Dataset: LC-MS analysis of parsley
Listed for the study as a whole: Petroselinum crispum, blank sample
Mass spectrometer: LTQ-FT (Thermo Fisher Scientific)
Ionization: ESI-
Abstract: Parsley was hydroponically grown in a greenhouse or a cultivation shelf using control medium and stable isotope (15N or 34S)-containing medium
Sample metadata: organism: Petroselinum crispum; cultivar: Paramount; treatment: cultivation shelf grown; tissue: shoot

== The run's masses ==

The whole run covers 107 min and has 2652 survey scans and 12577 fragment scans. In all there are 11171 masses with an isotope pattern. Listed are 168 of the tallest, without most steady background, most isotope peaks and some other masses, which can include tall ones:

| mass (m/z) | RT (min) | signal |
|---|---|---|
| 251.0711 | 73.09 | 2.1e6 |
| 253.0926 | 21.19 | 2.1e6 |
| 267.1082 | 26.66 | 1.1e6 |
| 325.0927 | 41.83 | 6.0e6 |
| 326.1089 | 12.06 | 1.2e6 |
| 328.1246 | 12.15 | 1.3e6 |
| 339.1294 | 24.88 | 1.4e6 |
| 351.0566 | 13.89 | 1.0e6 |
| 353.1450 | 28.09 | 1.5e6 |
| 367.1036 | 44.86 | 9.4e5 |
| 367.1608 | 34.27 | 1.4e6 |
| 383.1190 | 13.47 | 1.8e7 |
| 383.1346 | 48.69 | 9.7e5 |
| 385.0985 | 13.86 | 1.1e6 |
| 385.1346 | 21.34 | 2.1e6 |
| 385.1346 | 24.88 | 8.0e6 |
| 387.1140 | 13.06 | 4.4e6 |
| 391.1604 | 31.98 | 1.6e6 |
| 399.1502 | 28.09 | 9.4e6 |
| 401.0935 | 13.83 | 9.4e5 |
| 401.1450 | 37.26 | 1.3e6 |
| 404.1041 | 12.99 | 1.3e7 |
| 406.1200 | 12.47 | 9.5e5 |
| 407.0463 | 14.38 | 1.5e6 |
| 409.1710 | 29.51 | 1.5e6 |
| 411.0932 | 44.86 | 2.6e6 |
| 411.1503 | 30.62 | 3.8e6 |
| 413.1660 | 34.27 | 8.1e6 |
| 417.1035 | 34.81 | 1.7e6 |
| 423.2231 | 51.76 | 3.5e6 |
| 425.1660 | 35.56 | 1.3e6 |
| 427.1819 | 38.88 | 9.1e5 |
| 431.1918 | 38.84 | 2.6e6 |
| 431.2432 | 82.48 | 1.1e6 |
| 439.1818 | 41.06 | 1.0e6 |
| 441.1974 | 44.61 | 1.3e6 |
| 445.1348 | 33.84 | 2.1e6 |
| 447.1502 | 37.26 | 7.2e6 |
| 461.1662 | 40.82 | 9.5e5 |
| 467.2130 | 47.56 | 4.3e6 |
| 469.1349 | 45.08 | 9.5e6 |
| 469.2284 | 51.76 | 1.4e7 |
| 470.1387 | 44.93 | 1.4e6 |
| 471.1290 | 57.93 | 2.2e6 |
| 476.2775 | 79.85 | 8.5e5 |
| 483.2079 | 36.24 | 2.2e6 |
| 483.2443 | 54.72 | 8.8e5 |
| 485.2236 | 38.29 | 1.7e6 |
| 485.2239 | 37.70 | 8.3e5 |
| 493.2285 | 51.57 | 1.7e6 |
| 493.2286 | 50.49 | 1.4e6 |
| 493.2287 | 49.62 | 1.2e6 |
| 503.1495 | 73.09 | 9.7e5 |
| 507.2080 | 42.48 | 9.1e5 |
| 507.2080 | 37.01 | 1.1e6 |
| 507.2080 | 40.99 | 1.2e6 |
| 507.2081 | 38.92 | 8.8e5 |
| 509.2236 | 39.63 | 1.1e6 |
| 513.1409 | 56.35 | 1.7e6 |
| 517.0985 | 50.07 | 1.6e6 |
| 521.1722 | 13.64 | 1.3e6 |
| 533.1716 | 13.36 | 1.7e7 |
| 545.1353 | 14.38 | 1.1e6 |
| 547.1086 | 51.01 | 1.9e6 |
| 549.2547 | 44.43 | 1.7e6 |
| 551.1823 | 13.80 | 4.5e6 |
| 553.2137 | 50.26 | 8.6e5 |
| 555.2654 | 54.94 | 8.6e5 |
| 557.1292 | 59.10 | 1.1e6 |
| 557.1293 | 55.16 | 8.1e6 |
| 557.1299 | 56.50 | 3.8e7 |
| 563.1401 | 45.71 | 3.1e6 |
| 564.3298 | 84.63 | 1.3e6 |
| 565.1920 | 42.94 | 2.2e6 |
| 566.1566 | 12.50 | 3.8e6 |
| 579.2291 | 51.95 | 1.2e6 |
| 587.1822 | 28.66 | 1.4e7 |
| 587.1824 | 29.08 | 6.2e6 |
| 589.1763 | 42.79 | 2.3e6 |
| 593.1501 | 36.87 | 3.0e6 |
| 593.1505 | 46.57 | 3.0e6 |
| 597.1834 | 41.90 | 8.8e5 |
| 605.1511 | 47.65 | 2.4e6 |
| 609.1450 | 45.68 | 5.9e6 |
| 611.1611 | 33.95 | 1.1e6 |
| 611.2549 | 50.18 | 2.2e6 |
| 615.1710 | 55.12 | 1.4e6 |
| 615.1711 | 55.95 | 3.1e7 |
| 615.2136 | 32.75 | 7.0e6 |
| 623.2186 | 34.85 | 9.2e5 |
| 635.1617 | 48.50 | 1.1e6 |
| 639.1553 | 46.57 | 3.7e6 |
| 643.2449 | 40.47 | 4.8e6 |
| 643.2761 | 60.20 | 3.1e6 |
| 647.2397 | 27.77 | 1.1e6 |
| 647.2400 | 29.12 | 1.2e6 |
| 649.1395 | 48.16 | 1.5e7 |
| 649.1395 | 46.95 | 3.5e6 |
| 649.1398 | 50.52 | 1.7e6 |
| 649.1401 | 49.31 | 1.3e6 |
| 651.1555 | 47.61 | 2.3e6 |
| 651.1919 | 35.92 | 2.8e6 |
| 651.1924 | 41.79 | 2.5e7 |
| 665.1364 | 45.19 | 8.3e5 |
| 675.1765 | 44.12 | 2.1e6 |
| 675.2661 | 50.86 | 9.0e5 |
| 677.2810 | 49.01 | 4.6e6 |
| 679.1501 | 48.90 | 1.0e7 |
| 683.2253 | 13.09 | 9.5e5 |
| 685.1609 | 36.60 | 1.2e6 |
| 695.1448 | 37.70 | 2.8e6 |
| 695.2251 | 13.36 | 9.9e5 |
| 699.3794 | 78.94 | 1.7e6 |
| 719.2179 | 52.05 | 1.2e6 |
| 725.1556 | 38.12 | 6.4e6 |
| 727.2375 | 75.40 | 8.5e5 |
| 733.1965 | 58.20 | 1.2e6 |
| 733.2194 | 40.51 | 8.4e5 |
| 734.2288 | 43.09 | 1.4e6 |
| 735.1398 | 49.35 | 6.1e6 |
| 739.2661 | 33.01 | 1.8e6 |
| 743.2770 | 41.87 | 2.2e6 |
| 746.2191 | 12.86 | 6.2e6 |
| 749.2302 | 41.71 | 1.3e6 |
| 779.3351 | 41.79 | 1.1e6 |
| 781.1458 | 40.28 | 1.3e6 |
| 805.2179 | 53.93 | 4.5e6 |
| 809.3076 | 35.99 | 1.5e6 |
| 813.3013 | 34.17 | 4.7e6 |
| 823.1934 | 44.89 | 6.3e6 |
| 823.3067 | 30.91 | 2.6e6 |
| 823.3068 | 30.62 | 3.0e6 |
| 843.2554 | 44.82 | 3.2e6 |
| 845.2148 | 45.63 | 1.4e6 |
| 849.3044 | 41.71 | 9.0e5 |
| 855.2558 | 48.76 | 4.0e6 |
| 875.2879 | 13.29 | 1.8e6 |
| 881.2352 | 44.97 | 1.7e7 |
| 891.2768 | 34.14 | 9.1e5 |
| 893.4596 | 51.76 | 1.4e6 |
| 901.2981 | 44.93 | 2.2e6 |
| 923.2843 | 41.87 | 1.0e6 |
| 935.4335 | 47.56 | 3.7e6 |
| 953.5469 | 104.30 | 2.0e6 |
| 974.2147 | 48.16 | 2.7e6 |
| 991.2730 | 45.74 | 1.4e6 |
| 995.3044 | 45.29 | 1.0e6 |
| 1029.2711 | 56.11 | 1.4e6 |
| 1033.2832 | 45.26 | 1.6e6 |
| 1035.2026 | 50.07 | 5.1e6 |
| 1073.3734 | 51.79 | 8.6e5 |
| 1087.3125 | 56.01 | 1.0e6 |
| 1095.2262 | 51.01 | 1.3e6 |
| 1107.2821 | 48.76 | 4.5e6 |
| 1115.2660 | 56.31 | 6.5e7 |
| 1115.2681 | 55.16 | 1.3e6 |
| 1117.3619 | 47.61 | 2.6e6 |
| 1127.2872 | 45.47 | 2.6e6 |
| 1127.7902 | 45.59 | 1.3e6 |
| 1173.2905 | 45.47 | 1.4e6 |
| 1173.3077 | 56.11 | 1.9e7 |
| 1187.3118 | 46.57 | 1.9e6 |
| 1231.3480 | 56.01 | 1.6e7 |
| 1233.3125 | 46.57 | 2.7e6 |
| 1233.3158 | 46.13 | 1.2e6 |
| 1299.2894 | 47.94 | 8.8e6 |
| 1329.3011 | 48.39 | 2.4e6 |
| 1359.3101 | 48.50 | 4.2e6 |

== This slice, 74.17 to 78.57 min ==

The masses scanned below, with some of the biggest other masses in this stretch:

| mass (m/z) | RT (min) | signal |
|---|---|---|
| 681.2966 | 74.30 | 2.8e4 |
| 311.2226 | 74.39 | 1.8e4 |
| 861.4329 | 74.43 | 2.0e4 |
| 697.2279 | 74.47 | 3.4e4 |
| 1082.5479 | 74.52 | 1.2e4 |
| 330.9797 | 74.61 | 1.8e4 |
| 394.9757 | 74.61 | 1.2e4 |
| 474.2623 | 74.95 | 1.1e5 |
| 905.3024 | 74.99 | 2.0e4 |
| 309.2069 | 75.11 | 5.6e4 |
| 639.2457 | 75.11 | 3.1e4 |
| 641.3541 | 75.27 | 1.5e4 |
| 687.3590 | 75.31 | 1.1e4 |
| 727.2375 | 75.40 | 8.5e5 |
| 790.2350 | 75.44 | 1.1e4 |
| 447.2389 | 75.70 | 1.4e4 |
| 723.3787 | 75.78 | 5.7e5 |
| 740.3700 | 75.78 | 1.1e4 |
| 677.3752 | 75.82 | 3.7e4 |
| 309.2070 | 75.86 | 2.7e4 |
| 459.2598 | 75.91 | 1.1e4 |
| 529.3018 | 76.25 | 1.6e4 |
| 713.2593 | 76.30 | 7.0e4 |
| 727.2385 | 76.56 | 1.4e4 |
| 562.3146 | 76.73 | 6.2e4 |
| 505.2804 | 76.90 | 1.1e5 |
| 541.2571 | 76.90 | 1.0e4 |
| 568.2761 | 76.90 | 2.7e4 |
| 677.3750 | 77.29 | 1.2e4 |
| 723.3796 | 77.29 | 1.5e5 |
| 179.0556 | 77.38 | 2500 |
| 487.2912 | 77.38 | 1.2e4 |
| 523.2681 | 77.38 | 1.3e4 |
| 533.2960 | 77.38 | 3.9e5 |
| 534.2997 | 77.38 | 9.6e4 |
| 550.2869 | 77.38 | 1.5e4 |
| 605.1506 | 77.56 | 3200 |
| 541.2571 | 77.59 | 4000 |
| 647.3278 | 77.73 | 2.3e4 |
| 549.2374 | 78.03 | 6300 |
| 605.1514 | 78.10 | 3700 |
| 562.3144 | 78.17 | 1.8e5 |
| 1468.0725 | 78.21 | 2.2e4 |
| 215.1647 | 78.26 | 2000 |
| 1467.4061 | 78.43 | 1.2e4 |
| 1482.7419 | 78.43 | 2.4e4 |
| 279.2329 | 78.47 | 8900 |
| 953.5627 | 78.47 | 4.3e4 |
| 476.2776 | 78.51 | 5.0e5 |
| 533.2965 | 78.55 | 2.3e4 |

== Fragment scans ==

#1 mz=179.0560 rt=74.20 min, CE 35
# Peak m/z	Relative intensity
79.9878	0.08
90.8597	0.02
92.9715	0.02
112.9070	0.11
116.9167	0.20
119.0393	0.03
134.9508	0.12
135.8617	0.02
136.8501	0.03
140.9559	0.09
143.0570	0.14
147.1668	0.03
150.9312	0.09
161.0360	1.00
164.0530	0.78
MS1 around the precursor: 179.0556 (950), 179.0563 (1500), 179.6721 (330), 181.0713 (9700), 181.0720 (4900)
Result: Best ion formula, uncertain: C6H11O6-. Much of the strong signal is not assigned to this ion.

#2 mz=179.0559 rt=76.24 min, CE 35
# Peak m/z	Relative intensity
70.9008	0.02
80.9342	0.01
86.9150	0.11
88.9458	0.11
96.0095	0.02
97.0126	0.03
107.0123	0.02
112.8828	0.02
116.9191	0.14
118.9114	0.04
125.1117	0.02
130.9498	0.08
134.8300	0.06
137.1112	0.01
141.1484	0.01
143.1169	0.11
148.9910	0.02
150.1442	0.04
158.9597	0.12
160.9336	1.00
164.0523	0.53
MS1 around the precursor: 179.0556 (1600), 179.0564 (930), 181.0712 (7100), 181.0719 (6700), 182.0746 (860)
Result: Best ion formula, uncertain: C6H11O6-. Much of the strong signal is not assigned to this ion.

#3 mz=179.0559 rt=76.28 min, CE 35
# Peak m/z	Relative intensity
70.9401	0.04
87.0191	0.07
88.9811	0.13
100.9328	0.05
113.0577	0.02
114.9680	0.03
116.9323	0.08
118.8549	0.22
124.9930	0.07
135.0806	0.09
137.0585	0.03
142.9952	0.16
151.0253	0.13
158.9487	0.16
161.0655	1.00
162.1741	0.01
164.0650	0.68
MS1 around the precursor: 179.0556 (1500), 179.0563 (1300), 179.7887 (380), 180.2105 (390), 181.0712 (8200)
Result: Best ion formula, uncertain: C6H11O6-. Much of the strong signal is not assigned to this ion. The spectrum may be mixed.

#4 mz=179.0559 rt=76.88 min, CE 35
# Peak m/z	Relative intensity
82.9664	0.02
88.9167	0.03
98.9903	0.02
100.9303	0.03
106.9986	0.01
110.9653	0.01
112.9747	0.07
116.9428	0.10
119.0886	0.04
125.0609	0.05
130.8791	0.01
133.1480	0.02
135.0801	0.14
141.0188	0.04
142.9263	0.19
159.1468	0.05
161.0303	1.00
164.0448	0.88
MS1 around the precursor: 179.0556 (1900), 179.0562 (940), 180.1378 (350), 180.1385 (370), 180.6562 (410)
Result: Best ion formula, uncertain: C6H11O6-. Much of the strong signal is not assigned to this ion.

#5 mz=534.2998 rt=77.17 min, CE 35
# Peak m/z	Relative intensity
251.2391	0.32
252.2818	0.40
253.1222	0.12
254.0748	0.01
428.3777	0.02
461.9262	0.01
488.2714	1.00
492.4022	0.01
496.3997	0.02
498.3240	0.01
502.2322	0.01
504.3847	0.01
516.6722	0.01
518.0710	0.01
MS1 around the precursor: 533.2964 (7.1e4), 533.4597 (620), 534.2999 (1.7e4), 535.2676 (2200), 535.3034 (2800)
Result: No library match. Tentative formulas, best first: C29H45NO6P- 0.53. If right, neutral C29H46NO6P, [M-H]-. Under C29H45NO6P-: assigned product ions: 253.1222 C10H22O5P-, 251.2391 C17H31O-.

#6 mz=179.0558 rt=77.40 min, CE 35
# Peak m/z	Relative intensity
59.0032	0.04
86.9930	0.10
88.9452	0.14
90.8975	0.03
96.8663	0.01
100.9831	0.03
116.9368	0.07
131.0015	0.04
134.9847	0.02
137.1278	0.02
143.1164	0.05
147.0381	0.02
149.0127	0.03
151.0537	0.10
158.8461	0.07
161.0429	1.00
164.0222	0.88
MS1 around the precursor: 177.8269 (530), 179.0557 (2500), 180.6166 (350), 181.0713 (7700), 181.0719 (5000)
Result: Likely formula C6H12O6 ([M-H]-, ion C6H11O6-). Much of the strong signal is not assigned to this ion.

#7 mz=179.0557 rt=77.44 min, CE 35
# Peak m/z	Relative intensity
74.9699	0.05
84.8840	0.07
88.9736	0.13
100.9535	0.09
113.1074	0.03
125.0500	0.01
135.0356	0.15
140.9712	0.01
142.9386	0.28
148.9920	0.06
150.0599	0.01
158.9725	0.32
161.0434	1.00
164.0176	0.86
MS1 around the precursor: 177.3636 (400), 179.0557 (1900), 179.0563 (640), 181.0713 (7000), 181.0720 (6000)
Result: Best ion formula, uncertain: C6H11O6-. Much of the strong signal is not assigned to this ion.

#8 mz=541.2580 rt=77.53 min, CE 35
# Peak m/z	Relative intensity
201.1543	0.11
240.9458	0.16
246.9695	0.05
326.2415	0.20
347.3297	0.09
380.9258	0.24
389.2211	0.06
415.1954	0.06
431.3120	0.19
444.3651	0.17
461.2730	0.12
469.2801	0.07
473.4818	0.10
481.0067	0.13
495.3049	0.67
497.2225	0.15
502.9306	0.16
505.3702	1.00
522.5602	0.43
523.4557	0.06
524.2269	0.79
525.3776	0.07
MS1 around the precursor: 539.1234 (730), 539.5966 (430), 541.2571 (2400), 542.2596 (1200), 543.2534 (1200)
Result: Best ion formula, uncertain: C28H42ClO8-. Another ion of the same compound would help confirm this. Much of the strong signal is not assigned to this ion.

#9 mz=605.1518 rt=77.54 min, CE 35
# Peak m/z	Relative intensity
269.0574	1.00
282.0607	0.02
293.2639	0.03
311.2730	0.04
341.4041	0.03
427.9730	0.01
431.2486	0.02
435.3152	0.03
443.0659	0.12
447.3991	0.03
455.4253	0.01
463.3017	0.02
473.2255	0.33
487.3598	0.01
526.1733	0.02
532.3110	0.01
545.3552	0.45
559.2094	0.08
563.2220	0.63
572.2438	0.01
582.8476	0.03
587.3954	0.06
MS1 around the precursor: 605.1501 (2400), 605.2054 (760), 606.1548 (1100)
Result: Composition C28H29O15-; not identified further. This scan alone may not settle the call. Much of the strong signal is not assigned to this ion.

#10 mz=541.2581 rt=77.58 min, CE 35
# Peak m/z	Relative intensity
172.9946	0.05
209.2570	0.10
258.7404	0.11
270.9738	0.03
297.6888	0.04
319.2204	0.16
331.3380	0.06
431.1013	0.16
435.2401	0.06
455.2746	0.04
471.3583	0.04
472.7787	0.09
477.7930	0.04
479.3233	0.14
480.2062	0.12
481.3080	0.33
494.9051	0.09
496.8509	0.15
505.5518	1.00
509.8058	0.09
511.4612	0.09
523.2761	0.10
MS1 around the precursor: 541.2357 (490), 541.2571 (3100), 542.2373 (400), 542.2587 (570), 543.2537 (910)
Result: Best ion formula, uncertain: C28H42ClO8-. Another ion of the same compound would help confirm this. Much of the strong signal is not assigned to this ion.

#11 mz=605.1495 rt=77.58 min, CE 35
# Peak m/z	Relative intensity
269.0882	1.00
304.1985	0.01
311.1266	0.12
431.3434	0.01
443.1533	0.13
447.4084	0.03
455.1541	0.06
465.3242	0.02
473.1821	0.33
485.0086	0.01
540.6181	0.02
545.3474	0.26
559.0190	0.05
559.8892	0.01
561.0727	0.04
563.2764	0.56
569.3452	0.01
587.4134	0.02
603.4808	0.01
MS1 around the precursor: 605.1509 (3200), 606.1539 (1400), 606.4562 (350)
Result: Likely formula C28H30O15 ([M-H]-, ion C28H29O15-). This scan alone may not settle the call.
Peak formulas, by exact mass: 269.0882 C9H17O9-; 473.1821 C25H29O9-

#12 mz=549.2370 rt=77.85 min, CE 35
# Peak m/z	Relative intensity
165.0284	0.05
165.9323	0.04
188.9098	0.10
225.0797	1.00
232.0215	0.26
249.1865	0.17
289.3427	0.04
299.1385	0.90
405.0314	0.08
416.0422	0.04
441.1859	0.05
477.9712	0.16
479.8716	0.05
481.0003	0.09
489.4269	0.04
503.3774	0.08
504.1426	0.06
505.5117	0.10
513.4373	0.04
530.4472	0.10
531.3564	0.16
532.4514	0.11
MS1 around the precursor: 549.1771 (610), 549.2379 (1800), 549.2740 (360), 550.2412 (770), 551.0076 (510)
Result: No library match. Tentative formulas, best first: C32H32F3N2O3- 0.99. If right, neutral C32H33F3N2O3, [M-H]-. Under C32H32F3N2O3-: assigned ions: 441.1859 C29H26FO3-, 299.1385 C15H18F3N2O-, 165.0284 C5H4F3N2O-.

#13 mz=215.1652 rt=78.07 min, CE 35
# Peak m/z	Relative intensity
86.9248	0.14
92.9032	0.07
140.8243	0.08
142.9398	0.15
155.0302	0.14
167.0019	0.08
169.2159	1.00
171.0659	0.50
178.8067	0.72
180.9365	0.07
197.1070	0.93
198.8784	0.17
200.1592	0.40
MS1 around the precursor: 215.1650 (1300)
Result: Best ion formula, uncertain: C12H23O3-. Much of the strong signal is not assigned to this ion.

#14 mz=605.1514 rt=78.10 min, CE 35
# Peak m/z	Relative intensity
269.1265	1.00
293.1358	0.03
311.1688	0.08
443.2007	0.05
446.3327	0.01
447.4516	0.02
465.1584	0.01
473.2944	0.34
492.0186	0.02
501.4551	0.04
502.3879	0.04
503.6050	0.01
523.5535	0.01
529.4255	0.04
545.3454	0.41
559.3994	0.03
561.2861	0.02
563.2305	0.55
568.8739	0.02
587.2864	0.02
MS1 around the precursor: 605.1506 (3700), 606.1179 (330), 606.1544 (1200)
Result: Best ion formula, uncertain: C28H29O15-. This scan alone may not settle the call. Much of the strong signal is not assigned to this ion.

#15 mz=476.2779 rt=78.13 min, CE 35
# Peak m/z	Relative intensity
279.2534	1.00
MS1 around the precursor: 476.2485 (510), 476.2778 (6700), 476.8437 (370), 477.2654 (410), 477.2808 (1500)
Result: Best ion formula, uncertain: C23H43NO7P-. This scan alone may not settle the call.

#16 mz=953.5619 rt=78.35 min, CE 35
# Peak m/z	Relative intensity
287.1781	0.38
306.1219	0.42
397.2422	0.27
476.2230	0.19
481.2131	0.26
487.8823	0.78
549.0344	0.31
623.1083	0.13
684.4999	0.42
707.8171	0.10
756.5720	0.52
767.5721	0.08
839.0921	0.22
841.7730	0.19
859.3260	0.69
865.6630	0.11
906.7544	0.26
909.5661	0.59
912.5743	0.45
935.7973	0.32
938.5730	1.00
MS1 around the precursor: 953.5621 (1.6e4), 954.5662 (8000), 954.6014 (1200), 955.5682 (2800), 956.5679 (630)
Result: Best ion formula, uncertain: C46H87N2O14P2-. Another ion of the same compound would help confirm this. Much of the strong signal is not assigned to this ion.

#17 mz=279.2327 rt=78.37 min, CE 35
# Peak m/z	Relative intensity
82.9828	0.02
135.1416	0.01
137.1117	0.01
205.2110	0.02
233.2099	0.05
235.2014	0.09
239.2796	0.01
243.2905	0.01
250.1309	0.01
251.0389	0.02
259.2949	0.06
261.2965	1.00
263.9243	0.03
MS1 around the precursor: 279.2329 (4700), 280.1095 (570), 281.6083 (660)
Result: Best ion formula, uncertain: C18H31O2-. Much of the strong signal is not assigned to this ion.

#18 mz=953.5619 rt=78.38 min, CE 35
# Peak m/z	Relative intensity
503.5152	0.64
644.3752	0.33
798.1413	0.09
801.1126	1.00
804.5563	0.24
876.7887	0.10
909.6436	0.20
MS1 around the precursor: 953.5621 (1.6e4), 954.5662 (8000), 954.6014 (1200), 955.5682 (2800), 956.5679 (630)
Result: Best ion formula, uncertain: C46H87N2O14P2-. Another ion of the same compound would help confirm this. Much of the strong signal is not assigned to this ion.

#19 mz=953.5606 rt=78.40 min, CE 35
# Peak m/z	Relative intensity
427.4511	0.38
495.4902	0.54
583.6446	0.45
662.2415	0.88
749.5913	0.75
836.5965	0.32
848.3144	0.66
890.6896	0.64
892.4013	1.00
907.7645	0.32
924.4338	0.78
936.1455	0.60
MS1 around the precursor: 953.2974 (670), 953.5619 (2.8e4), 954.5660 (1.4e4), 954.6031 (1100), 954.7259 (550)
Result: Best ion formula, uncertain: C46H87N2O14P2-. Another ion of the same compound would help confirm this. Much of the strong signal is not assigned to this ion.

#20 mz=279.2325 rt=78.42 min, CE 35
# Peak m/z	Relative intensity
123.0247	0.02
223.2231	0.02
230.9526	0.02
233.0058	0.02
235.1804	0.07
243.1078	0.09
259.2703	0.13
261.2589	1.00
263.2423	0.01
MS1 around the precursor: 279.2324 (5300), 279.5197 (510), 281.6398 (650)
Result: Best ion formula, uncertain: C18H31O2-. Much of the strong signal is not assigned to this ion.

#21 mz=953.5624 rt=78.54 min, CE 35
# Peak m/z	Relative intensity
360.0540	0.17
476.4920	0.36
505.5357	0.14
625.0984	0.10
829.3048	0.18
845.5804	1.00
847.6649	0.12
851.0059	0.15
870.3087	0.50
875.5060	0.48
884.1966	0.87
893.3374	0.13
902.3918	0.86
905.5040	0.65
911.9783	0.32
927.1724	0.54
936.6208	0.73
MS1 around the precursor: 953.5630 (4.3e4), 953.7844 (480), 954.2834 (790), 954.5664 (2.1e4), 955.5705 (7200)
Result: Best ion formula, uncertain: C46H87N2O14P2-. Another ion of the same compound would help confirm this. Much of the strong signal is not assigned to this ion.

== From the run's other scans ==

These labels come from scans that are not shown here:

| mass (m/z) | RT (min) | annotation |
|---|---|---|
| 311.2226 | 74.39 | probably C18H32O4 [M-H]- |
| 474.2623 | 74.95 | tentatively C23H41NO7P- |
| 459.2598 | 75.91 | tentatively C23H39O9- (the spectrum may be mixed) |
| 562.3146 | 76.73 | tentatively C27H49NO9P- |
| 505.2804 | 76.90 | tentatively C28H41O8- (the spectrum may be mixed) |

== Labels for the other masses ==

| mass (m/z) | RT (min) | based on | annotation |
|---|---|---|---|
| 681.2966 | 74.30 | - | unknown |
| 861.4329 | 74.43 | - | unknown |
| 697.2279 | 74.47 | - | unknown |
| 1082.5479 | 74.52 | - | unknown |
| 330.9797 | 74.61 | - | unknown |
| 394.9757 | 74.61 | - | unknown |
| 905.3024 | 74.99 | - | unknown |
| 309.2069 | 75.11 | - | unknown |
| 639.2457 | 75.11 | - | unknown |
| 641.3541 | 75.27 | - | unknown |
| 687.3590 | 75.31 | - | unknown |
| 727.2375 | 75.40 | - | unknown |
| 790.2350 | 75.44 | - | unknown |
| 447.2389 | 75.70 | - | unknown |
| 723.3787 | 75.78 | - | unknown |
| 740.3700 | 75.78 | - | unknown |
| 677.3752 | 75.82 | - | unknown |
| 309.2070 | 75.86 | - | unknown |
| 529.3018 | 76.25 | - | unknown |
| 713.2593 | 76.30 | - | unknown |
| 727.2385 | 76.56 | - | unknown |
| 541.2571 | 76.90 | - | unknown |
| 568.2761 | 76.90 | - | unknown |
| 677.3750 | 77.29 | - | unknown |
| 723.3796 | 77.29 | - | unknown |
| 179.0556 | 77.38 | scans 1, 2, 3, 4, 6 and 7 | probably C6H12O6 [M-H]- (the spectrum may be mixed) |
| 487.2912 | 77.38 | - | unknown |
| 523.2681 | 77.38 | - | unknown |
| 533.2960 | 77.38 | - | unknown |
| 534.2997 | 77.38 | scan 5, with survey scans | probably an isotope peak of 533.2960 |
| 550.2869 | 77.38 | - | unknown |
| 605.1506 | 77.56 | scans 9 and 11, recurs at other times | probably C28H30O15 [M-H]- (perhaps background, or a peak's tail) |
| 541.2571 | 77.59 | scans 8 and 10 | tentatively C28H42ClO8- (the spectrum may be mixed) |
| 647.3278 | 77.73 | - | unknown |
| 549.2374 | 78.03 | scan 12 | unknown |
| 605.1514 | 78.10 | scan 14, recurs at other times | tentatively C28H29O15- (the spectrum may be mixed) (perhaps background, or a peak's tail) |
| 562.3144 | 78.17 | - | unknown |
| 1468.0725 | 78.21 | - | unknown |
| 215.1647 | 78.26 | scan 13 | tentatively C12H23O3- (the spectrum may be mixed) |
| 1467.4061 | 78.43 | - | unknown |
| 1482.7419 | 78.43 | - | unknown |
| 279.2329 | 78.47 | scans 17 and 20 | tentatively C18H31O2- (the spectrum may be mixed) |
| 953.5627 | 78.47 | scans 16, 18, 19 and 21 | tentatively C46H87N2O14P2- (the spectrum may be mixed) |
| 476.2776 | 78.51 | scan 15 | tentatively C23H43NO7P- |
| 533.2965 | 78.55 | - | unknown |